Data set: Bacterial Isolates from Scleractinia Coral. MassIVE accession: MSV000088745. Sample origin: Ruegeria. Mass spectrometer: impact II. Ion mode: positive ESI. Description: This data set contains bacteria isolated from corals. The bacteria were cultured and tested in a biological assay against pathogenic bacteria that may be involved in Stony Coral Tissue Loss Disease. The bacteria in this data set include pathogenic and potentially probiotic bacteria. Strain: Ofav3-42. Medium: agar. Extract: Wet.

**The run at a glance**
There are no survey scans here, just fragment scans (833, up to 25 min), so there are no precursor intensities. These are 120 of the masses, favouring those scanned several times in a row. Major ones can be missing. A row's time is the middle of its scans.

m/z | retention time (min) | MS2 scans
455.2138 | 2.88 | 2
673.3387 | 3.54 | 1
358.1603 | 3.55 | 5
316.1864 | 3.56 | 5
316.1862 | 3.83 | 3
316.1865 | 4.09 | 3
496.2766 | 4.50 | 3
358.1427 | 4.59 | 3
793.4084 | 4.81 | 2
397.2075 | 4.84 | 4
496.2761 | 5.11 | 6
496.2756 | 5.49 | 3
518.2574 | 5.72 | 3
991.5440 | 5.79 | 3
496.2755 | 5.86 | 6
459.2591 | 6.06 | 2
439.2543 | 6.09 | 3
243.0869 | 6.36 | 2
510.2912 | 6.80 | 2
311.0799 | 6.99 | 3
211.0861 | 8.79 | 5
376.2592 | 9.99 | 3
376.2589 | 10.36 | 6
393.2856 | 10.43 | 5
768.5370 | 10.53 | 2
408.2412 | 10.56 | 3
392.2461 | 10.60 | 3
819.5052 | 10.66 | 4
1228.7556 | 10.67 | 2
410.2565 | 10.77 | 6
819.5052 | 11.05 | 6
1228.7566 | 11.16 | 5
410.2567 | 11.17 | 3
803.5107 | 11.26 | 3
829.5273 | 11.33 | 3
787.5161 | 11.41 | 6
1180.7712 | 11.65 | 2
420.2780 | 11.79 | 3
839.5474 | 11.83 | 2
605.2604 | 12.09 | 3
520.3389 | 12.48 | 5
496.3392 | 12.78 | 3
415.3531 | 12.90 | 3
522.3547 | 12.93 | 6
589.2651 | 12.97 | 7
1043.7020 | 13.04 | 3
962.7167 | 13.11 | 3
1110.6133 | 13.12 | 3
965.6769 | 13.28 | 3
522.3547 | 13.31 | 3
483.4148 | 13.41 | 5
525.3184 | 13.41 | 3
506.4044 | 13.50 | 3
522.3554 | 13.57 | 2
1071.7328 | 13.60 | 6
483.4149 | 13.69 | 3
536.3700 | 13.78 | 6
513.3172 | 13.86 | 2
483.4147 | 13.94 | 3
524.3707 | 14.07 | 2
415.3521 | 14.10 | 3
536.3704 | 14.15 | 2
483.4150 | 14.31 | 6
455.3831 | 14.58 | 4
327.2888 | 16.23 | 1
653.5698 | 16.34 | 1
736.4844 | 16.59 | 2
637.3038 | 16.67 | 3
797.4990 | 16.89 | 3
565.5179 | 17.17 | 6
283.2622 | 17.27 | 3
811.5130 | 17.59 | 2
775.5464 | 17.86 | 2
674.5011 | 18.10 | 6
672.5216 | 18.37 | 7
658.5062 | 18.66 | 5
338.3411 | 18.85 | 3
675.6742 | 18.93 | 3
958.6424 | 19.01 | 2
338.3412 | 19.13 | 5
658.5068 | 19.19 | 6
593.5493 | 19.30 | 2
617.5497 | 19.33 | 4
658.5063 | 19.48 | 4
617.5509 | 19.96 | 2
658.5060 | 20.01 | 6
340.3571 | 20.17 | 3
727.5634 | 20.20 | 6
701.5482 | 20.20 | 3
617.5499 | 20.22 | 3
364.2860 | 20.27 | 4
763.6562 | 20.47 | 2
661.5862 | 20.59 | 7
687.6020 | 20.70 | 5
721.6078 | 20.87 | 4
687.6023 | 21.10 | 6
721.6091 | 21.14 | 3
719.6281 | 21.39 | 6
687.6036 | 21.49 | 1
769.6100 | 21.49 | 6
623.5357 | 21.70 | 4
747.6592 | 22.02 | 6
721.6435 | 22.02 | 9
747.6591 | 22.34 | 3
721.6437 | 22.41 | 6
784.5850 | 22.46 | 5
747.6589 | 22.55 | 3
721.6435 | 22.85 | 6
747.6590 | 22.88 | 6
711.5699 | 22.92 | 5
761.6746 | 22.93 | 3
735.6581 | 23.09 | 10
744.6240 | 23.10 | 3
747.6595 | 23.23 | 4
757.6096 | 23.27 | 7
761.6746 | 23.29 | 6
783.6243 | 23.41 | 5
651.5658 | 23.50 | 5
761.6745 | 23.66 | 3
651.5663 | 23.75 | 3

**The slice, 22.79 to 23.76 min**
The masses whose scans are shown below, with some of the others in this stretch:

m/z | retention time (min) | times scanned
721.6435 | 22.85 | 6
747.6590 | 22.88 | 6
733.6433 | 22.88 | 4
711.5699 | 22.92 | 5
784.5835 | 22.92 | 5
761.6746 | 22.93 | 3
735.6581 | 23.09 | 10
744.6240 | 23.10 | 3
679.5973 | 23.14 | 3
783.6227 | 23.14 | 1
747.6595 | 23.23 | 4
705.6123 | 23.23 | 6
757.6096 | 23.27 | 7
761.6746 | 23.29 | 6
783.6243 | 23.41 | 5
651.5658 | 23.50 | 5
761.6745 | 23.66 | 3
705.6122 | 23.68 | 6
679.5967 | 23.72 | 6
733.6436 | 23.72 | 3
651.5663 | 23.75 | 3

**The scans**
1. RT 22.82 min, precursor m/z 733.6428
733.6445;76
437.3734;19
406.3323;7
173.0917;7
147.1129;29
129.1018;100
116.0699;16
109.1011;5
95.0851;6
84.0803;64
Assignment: C45H85N2O5+; most likely C45H84N2O5 as [M+H]+. No structure assigned.
Candidates for C45H84N2O5 [M+H]+, with the chance of each:
- 50% CCCCCCCCCC=CCCCCCCCC(=O)OC(C=CCCCCCCCCC)CCCCCCCCC(=O)NC(CCCN)C(=O)O
- 50% none of these
Peak formulas, by exact mass:
- 733.6445 C45H85N2O5+ precursor
- 437.3734 C26H49N2O3+
- 406.3323 C25H44NO3+
- 173.0917 C7H13N2O3+
- 147.1129 C6H15N2O2+
- 129.1018 C6H13N2O+
- 116.0699 C5H10NO2+
- 109.1011 C8H13+
- 95.0851 C7H11+
- 84.0803 C5H10N+

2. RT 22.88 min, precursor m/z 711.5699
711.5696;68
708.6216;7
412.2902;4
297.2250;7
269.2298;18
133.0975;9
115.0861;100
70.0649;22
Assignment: Best ion formula, uncertain: C44H75N2O5+.
Peak formulas, by exact mass:
- 711.5696 C44H75N2O5+ precursor
- 133.0975 C5H13N2O2+
- 115.0861 C5H11N2O+
- 70.0649 C4H8N+

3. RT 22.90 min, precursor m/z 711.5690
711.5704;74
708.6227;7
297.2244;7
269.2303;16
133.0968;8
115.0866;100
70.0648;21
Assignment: Best ion formula, uncertain: C44H75N2O5+.
Peak formulas, by exact mass:
- 711.5704 C44H75N2O5+ precursor
- 133.0968 C5H13N2O2+
- 115.0866 C5H11N2O+
- 70.0648 C4H8N+

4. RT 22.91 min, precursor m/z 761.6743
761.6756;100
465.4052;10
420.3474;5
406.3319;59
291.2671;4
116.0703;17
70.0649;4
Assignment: Low-mass fragments fit 116.0703 C5H10NO2+, 70.0649 C4H8N+. No formula scored well. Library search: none.

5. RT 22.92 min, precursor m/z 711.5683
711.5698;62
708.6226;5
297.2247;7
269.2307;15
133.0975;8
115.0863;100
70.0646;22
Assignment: Best ion formula, uncertain: C44H75N2O5+.
Peak formulas, by exact mass:
- 711.5698 C44H75N2O5+ precursor
- 133.0975 C5H13N2O2+
- 115.0863 C5H11N2O+
- 70.0646 C4H8N+

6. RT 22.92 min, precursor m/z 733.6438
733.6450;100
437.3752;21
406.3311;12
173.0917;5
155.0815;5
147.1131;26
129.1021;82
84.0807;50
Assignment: C45H85N2O5+; most likely C45H84N2O5 as [M+H]+. No structure assigned.
Candidates for C45H84N2O5 [M+H]+, with the chance of each:
- 50% CCCCCCCCCC=CCCCCCCCC(=O)OC(C=CCCCCCCCCC)CCCCCCCCC(=O)NC(CCCN)C(=O)O
- 50% none of these
Peak formulas, by exact mass:
- 733.6450 C45H85N2O5+ precursor
- 437.3752 C26H49N2O3+
- 406.3311 C25H44NO3+
- 173.0917 C7H13N2O3+
- 155.0815 C7H11N2O2+
- 147.1131 C6H15N2O2+
- 129.1021 C6H13N2O+
- 84.0807 C5H10N+

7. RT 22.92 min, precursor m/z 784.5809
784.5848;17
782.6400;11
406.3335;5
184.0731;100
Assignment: C44H83NO8P+; most likely C44H82NO8P as [M+H]+. No structure assigned.
Peak formulas, by exact mass:
- 784.5848 C44H83NO8P+ precursor
- 406.3335 C25H44NO3+
- 184.0731 C5H15NO4P+

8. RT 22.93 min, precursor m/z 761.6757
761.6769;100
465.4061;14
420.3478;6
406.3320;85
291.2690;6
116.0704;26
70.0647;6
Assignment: Low-mass fragments fit 116.0704 C5H10NO2+, 70.0647 C4H8N+. No formula scored well. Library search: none.

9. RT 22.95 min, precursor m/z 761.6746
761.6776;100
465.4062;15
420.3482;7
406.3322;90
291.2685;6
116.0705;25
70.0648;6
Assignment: Low-mass fragments fit 116.0705 C5H10NO2+, 70.0648 C4H8N+. No formula scored well. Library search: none.

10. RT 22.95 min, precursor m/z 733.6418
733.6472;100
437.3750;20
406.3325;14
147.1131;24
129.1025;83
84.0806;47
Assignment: C45H85N2O5+; most likely C45H84N2O5 as [M+H]+. No structure assigned.
Candidates for C45H84N2O5 [M+H]+, with the chance of each:
- 50% CCCCCCCCCC=CCCCCCCCC(=O)OC(C=CCCCCCCCCC)CCCCCCCCC(=O)NC(CCCN)C(=O)O
- 50% none of these
Peak formulas, by exact mass:
- 733.6472 C45H85N2O5+ precursor
- 437.3750 C26H49N2O3+
- 406.3325 C25H44NO3+
- 147.1131 C6H15N2O2+
- 129.1025 C6H13N2O+
- 84.0806 C5H10N+

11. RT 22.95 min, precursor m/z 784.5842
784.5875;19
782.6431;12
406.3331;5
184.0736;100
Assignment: C44H83NO8P+; most likely C44H82NO8P as [M+H]+. No structure assigned. Likely class: Glycerophospholipids.
Peak formulas, by exact mass:
- 784.5875 C44H83NO8P+ precursor
- 406.3331 C25H44NO3+
- 184.0736 C5H15NO4P+

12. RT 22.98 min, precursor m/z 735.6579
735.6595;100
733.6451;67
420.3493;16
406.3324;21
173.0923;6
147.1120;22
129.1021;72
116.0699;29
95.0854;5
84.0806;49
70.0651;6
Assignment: C45H87N2O5+; most likely C45H86N2O5 as [M+H]+. No structure assigned.
Candidates for C45H86N2O5 [M+H]+, with the chance of each:
- 15% CCCCCCCCCC=CC(CCCCCCCCC(=O)NC(CCCN)C(=O)O)OC(=O)CCCCCCCCCCCCCCCCCC
- 85% none of these
Peak formulas, by exact mass:
- 735.6595 C45H87N2O5+ precursor
- 420.3493 C26H46NO3+
- 406.3324 C25H44NO3+
- 173.0923 C7H13N2O3+
- 147.1120 C6H15N2O2+
- 129.1021 C6H13N2O+
- 116.0699 C5H10NO2+
- 95.0854 C7H11+
- 84.0806 C5H10N+
- 70.0651 C4H8N+

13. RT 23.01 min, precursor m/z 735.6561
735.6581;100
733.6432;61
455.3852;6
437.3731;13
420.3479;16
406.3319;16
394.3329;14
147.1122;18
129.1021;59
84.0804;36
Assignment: C45H87N2O5+; most likely C45H86N2O5 as [M+H]+. No structure assigned.
Candidates for C45H86N2O5 [M+H]+, with the chance of each:
- 15% CCCCCCCCCC=CC(CCCCCCCCC(=O)NC(CCCN)C(=O)O)OC(=O)CCCCCCCCCCCCCCCCCC
- 85% none of these
Peak formulas, by exact mass:
- 735.6581 C45H87N2O5+ precursor
- 455.3852 C26H51N2O4+
- 437.3731 C26H49N2O3+
- 420.3479 C26H46NO3+
- 406.3319 C25H44NO3+
- 394.3329 C24H44NO3+
- 147.1122 C6H15N2O2+
- 129.1021 C6H13N2O+
- 84.0804 C5H10N+

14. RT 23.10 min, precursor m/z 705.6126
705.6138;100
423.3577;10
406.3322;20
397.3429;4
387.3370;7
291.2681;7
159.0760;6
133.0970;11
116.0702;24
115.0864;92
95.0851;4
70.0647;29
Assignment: C43H81N2O5+; most likely C43H80N2O5 as [M+H]+. No structure assigned.
Candidates for C43H80N2O5 [M+H]+, with the chance of each:
- 17% CCCCCCCCC=CCCCCCCCC(=O)OC(C=CCCCCCCCC)CCCCCCCCC(=O)NC(CCCN)C(=O)O
- 8% CCCCCCCCC=CCCCCCCCC(=O)OC(CCCCCCCC=CCCCCCCCC)CC(=O)NC(CCCN)C(=O)O (in silico)
- 4% CCCCCCC=CCC=CCCCCCCCCCC(=O)OC(CCCCCCCC)CCCCCCCC(=O)NC(CCCN)C(=O)O
- 71% none of these
Peak formulas, by exact mass:
- 705.6138 C43H81N2O5+ precursor
- 423.3577 C25H47N2O3+
- 406.3322 C25H44NO3+
- 397.3429 C23H45N2O3+
- 387.3370 C25H43N2O+
- 291.2681 C20H35O+
- 159.0760 C6H11N2O3+
- 133.0970 C5H13N2O2+
- 116.0702 C5H10NO2+
- 115.0864 C5H11N2O+
- 95.0851 C7H11+
- 70.0647 C4H8N+

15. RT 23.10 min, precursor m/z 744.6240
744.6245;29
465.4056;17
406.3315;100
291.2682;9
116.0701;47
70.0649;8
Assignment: Candidate ion formulas, none certain: C43H87NO6P+, score 0.60. Assuming C43H87NO6P+: fragment formulas: 465.4056 C26H58O4P+, 406.3315 C25H44NO3+, 291.2682 C20H35O+, 116.0701 C5H10NO2+, 70.0649 C4H8N+. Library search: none.

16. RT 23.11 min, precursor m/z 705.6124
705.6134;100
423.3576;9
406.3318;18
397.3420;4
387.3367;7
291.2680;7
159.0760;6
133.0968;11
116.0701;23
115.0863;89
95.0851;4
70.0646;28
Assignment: C43H81N2O5+; most likely C43H80N2O5 as [M+H]+. No structure assigned.
Candidates for C43H80N2O5 [M+H]+, with the chance of each:
- 17% CCCCCCCCC=CCCCCCCCC(=O)OC(C=CCCCCCCCC)CCCCCCCCC(=O)NC(CCCN)C(=O)O
- 8% CCCCCCCCC=CCCCCCCCC(=O)OC(CCCCCCCC=CCCCCCCCC)CC(=O)NC(CCCN)C(=O)O (in silico)
- 4% CCCCCCC=CCC=CCCCCCCCCCC(=O)OC(CCCCCCCC)CCCCCCCC(=O)NC(CCCN)C(=O)O
- 71% none of these
Peak formulas, by exact mass:
- 705.6134 C43H81N2O5+ precursor
- 423.3576 C25H47N2O3+
- 406.3318 C25H44NO3+
- 397.3420 C23H45N2O3+
- 387.3367 C25H43N2O+
- 291.2680 C20H35O+
- 159.0760 C6H11N2O3+
- 133.0968 C5H13N2O2+
- 116.0701 C5H10NO2+
- 115.0863 C5H11N2O+
- 95.0851 C7H11+
- 70.0646 C4H8N+

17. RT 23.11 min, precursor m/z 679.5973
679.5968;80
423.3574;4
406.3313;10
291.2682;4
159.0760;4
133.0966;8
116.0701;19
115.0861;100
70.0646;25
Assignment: C41H79N2O5+; most likely C41H78N2O5 as [M+H]+. No structure assigned. Likely class: Carboxylic acids and derivatives.
Peak formulas, by exact mass:
- 679.5968 C41H79N2O5+ precursor
- 423.3574 C25H47N2O3+
- 406.3313 C25H44NO3+
- 291.2682 C20H35O+
- 159.0760 C6H11N2O3+
- 133.0966 C5H13N2O2+
- 116.0701 C5H10NO2+
- 115.0861 C5H11N2O+
- 70.0646 C4H8N+

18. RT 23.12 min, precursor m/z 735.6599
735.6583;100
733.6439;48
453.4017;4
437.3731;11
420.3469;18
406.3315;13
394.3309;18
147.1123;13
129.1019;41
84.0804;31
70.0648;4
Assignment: C45H87N2O5+; most likely C45H86N2O5 as [M+H]+. No structure assigned.
Candidates for C45H86N2O5 [M+H]+, with the chance of each:
- 15% CCCCCCCCCC=CC(CCCCCCCCC(=O)NC(CCCN)C(=O)O)OC(=O)CCCCCCCCCCCCCCCCCC
- 85% none of these
Peak formulas, by exact mass:
- 735.6583 C45H87N2O5+ precursor
- 437.3731 C26H49N2O3+
- 420.3469 C26H46NO3+
- 406.3315 C25H44NO3+
- 394.3309 C24H44NO3+
- 147.1123 C6H15N2O2+
- 129.1019 C6H13N2O+
- 84.0804 C5H10N+
- 70.0648 C4H8N+

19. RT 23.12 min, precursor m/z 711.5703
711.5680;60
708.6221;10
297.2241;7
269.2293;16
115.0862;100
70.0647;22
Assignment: Best ion formula, uncertain: C44H75N2O5+.
Peak formulas, by exact mass:
- 711.5680 C44H75N2O5+ precursor
- 115.0862 C5H11N2O+
- 70.0647 C4H8N+

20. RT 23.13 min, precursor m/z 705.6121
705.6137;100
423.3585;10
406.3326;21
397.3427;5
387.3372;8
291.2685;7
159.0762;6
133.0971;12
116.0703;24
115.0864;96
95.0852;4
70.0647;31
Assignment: C43H81N2O5+; most likely C43H80N2O5 as [M+H]+. No structure assigned.
Candidates for C43H80N2O5 [M+H]+, with the chance of each:
- 17% CCCCCCCCC=CCCCCCCCC(=O)OC(C=CCCCCCCCC)CCCCCCCCC(=O)NC(CCCN)C(=O)O
- 8% CCCCCCCCC=CCCCCCCCC(=O)OC(CCCCCCCC=CCCCCCCCC)CC(=O)NC(CCCN)C(=O)O (in silico)
- 4% CCCCCCC=CCC=CCCCCCCCCCC(=O)OC(CCCCCCCC)CCCCCCCC(=O)NC(CCCN)C(=O)O
- 71% none of these
Peak formulas, by exact mass:
- 705.6137 C43H81N2O5+ precursor
- 423.3585 C25H47N2O3+
- 406.3326 C25H44NO3+
- 397.3427 C23H45N2O3+
- 387.3372 C25H43N2O+
- 291.2685 C20H35O+
- 159.0762 C6H11N2O3+
- 133.0971 C5H13N2O2+
- 116.0703 C5H10NO2+
- 115.0864 C5H11N2O+
- 95.0852 C7H11+
- 70.0647 C4H8N+

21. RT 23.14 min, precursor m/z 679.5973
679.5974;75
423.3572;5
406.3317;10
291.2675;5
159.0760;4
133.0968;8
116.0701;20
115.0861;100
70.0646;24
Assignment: C41H79N2O5+; most likely C41H78N2O5 as [M+H]+. No structure assigned.
Peak formulas, by exact mass:
- 679.5974 C41H79N2O5+ precursor
- 423.3572 C25H47N2O3+
- 406.3317 C25H44NO3+
- 291.2675 C20H35O+
- 159.0760 C6H11N2O3+
- 133.0968 C5H13N2O2+
- 116.0701 C5H10NO2+
- 115.0861 C5H11N2O+
- 70.0646 C4H8N+

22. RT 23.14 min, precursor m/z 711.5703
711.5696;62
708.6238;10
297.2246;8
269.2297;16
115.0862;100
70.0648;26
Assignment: Best ion formula, uncertain: C44H75N2O5+.
Peak formulas, by exact mass:
- 711.5696 C44H75N2O5+ precursor
- 115.0862 C5H11N2O+
- 70.0648 C4H8N+

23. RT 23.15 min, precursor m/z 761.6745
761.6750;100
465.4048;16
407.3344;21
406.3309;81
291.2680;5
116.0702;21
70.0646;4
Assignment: Low-mass fragments fit 116.0702 C5H10NO2+, 70.0646 C4H8N+. No formula scored well. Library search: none.

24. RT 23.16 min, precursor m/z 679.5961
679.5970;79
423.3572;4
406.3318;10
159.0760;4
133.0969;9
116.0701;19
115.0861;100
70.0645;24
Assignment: C41H79N2O5+; most likely C41H78N2O5 as [M+H]+. No structure assigned.
Peak formulas, by exact mass:
- 679.5970 C41H79N2O5+ precursor
- 423.3572 C25H47N2O3+
- 406.3318 C25H44NO3+
- 159.0760 C6H11N2O3+
- 133.0969 C5H13N2O2+
- 116.0701 C5H10NO2+
- 115.0861 C5H11N2O+
- 70.0645 C4H8N+

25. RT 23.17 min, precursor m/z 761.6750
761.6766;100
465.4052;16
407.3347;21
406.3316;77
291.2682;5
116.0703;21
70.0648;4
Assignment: Low-mass fragments fit 116.0703 C5H10NO2+, 70.0648 C4H8N+. No formula scored well. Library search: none.

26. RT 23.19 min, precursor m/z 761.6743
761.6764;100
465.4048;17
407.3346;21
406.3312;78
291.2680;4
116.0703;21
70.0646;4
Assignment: Low-mass fragments fit 116.0703 C5H10NO2+, 70.0646 C4H8N+. No formula scored well. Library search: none.

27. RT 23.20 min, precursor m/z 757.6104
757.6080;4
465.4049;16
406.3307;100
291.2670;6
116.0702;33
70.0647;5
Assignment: Best ion formula, uncertain: C44H82N2NaO6+. This ion alone may not settle the call.
Peak formulas, by exact mass:
- 757.6080 C44H82N2NaO6+ precursor
- 116.0702 C5H10NO2+
- 70.0647 C4H8N+

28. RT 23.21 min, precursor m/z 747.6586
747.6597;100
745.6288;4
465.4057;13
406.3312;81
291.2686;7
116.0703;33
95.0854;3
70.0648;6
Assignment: Low-mass fragments fit 116.0703 C5H10NO2+, 70.0648 C4H8N+. Candidate ion formulas, none certain: C46H87N2O5+, score 0.10. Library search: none.

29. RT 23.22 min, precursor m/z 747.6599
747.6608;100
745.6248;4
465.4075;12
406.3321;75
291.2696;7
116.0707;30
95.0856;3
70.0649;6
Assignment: Low-mass fragments fit 116.0707 C5H10NO2+, 70.0649 C4H8N+. Candidate ion formulas, none certain: C46H87N2O5+, score 0.18. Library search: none.

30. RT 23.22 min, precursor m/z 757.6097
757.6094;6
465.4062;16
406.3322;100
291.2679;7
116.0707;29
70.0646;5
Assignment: Best ion formula, uncertain: C44H82N2NaO6+. This ion alone may not settle the call.
Peak formulas, by exact mass:
- 757.6094 C44H82N2NaO6+ precursor
- 406.3322 C25H44NO3+
- 291.2679 C20H35O+
- 116.0707 C5H10NO2+
- 70.0646 C4H8N+

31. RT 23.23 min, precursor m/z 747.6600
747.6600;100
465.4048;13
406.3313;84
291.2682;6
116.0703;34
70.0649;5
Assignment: Low-mass fragments fit 116.0703 C5H10NO2+, 70.0649 C4H8N+. Candidate ion formulas, none certain: C46H87N2O5+, score 0.21. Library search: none.

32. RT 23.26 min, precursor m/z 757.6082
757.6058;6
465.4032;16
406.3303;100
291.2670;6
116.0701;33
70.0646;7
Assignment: Best ion formula, uncertain: C44H82N2NaO6+. This ion alone may not settle the call.
Peak formulas, by exact mass:
- 757.6058 C44H82N2NaO6+ precursor
- 116.0701 C5H10NO2+
- 70.0646 C4H8N+

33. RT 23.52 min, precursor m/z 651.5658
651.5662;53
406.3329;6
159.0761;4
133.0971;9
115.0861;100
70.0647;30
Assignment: [M+H]+ of C39H74N2O5; a weak lead is CCCCCCCCC=CCCCCCCCCCCCC(=O)OC(CCCCC)CCCCCC(=O)NC(CCCN)C(=O)O or something close to it. Likely class: Carboxylic acids and derivatives.
Peak formulas, by exact mass:
- 651.5662 C39H75N2O5+ precursor
- 406.3329 C25H44NO3+
- 159.0761 C6H11N2O3+
- 133.0971 C5H13N2O2+
- 115.0861 C5H11N2O+
- 70.0647 C4H8N+

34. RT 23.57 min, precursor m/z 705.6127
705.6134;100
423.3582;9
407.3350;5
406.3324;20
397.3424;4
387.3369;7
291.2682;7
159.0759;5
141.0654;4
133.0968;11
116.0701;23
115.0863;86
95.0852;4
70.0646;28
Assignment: C43H81N2O5+; most likely C43H80N2O5 as [M+H]+. No structure assigned.
Candidates for C43H80N2O5 [M+H]+, with the chance of each:
- 17% CCCCCCCCC=CCCCCCCCC(=O)OC(C=CCCCCCCCC)CCCCCCCCC(=O)NC(CCCN)C(=O)O
- 8% CCCCCCCCC=CCCCCCCCC(=O)OC(CCCCCCCC=CCCCCCCCC)CC(=O)NC(CCCN)C(=O)O (in silico)
- 4% CCCCCCC=CCC=CCCCCCCCCCC(=O)OC(CCCCCCCC)CCCCCCCC(=O)NC(CCCN)C(=O)O
- 71% none of these
Peak formulas, by exact mass:
- 705.6134 C43H81N2O5+ precursor
- 423.3582 C25H47N2O3+
- 406.3324 C25H44NO3+
- 397.3424 C23H45N2O3+
- 387.3369 C25H43N2O+
- 291.2682 C20H35O+
- 159.0759 C6H11N2O3+
- 141.0654 C6H9N2O2+
- 133.0968 C5H13N2O2+
- 116.0701 C5H10NO2+
- 115.0863 C5H11N2O+
- 95.0852 C7H11+
- 70.0646 C4H8N+

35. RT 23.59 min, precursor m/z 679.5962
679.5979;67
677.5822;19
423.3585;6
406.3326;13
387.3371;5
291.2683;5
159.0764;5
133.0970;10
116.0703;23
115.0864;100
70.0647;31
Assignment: C41H79N2O5+; most likely C41H78N2O5 as [M+H]+. No structure assigned.
Peak formulas, by exact mass:
- 679.5979 C41H79N2O5+ precursor
- 423.3585 C25H47N2O3+
- 406.3326 C25H44NO3+
- 291.2683 C20H35O+
- 159.0764 C6H11N2O3+
- 133.0970 C5H13N2O2+
- 116.0703 C5H10NO2+
- 115.0864 C5H11N2O+
- 70.0647 C4H8N+

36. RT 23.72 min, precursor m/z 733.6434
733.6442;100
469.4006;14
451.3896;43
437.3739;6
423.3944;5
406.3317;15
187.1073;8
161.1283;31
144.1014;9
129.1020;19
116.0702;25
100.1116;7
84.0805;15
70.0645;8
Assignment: Best ion formula, uncertain: C45H85N2O5+. This scan alone may not settle the call.
Candidates for C45H84N2O5 [M+H]+, with the chance of each:
- 26% CCCCCCCCCC=CCCCCCCCC(=O)OC(C=CCCCCCCCCC)CCCCCCCCC(=O)NC(CCCN)C(=O)O
- 4% CCCCCCCC=CCCCC(CCCCCCCC(=O)NC(CCCN)C(=O)O)OC(=O)CCCCCCCC=CCCCCCCCCC (in silico)
- 70% none of these
Peak formulas, by exact mass:
- 733.6442 C45H85N2O5+ precursor
- 469.4006 C27H53N2O4+
- 451.3896 C27H51N2O3+
- 437.3739 C26H49N2O3+
- 423.3944 C26H51N2O2+
- 406.3317 C25H44NO3+
- 187.1073 C8H15N2O3+
- 161.1283 C7H17N2O2+
- 144.1014 C7H14NO2+
- 129.1020 C6H13N2O+
- 116.0702 C5H10NO2+
- 100.1116 C6H14N+
- 84.0805 C5H10N+
- 70.0645 C4H8N+

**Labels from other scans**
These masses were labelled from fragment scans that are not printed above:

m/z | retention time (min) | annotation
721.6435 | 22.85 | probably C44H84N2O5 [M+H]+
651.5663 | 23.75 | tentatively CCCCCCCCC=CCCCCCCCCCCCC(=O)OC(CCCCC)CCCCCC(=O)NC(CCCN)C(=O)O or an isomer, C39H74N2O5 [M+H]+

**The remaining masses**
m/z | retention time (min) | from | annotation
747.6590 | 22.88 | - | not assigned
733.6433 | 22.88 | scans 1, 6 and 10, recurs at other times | probably C45H84N2O5 [M+H]+ (perhaps background, or a peak's tail)
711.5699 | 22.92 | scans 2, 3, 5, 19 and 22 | tentatively C44H75N2O5+
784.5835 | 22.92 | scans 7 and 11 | probably C44H82NO8P [M+H]+
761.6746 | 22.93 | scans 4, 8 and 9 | not assigned
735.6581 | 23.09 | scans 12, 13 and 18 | probably C45H86N2O5 [M+H]+
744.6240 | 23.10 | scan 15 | not assigned
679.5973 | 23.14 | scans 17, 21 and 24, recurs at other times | probably C41H78N2O5 [M+H]+ (perhaps background, or a peak's tail)
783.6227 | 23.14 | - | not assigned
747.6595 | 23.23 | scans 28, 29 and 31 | not assigned
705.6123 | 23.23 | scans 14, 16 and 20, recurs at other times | probably C43H80N2O5 [M+H]+ (perhaps background, or a peak's tail)
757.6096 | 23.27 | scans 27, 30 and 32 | tentatively C44H82N2NaO6+
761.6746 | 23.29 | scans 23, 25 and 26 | not assigned
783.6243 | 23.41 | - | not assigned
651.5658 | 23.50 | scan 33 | tentatively CCCCCCCCC=CCCCCCCCCCCCC(=O)OC(CCCCC)CCCCCC(=O)NC(CCCN)C(=O)O or an isomer, C39H74N2O5 [M+H]+
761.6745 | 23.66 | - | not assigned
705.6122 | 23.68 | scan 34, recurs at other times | probably C43H80N2O5 [M+H]+ (perhaps background, or a peak's tail)
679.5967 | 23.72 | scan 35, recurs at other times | probably C41H78N2O5 [M+H]+ (perhaps background, or a peak's tail)
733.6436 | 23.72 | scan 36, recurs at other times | tentatively C45H85N2O5+ (perhaps background, or a peak's tail)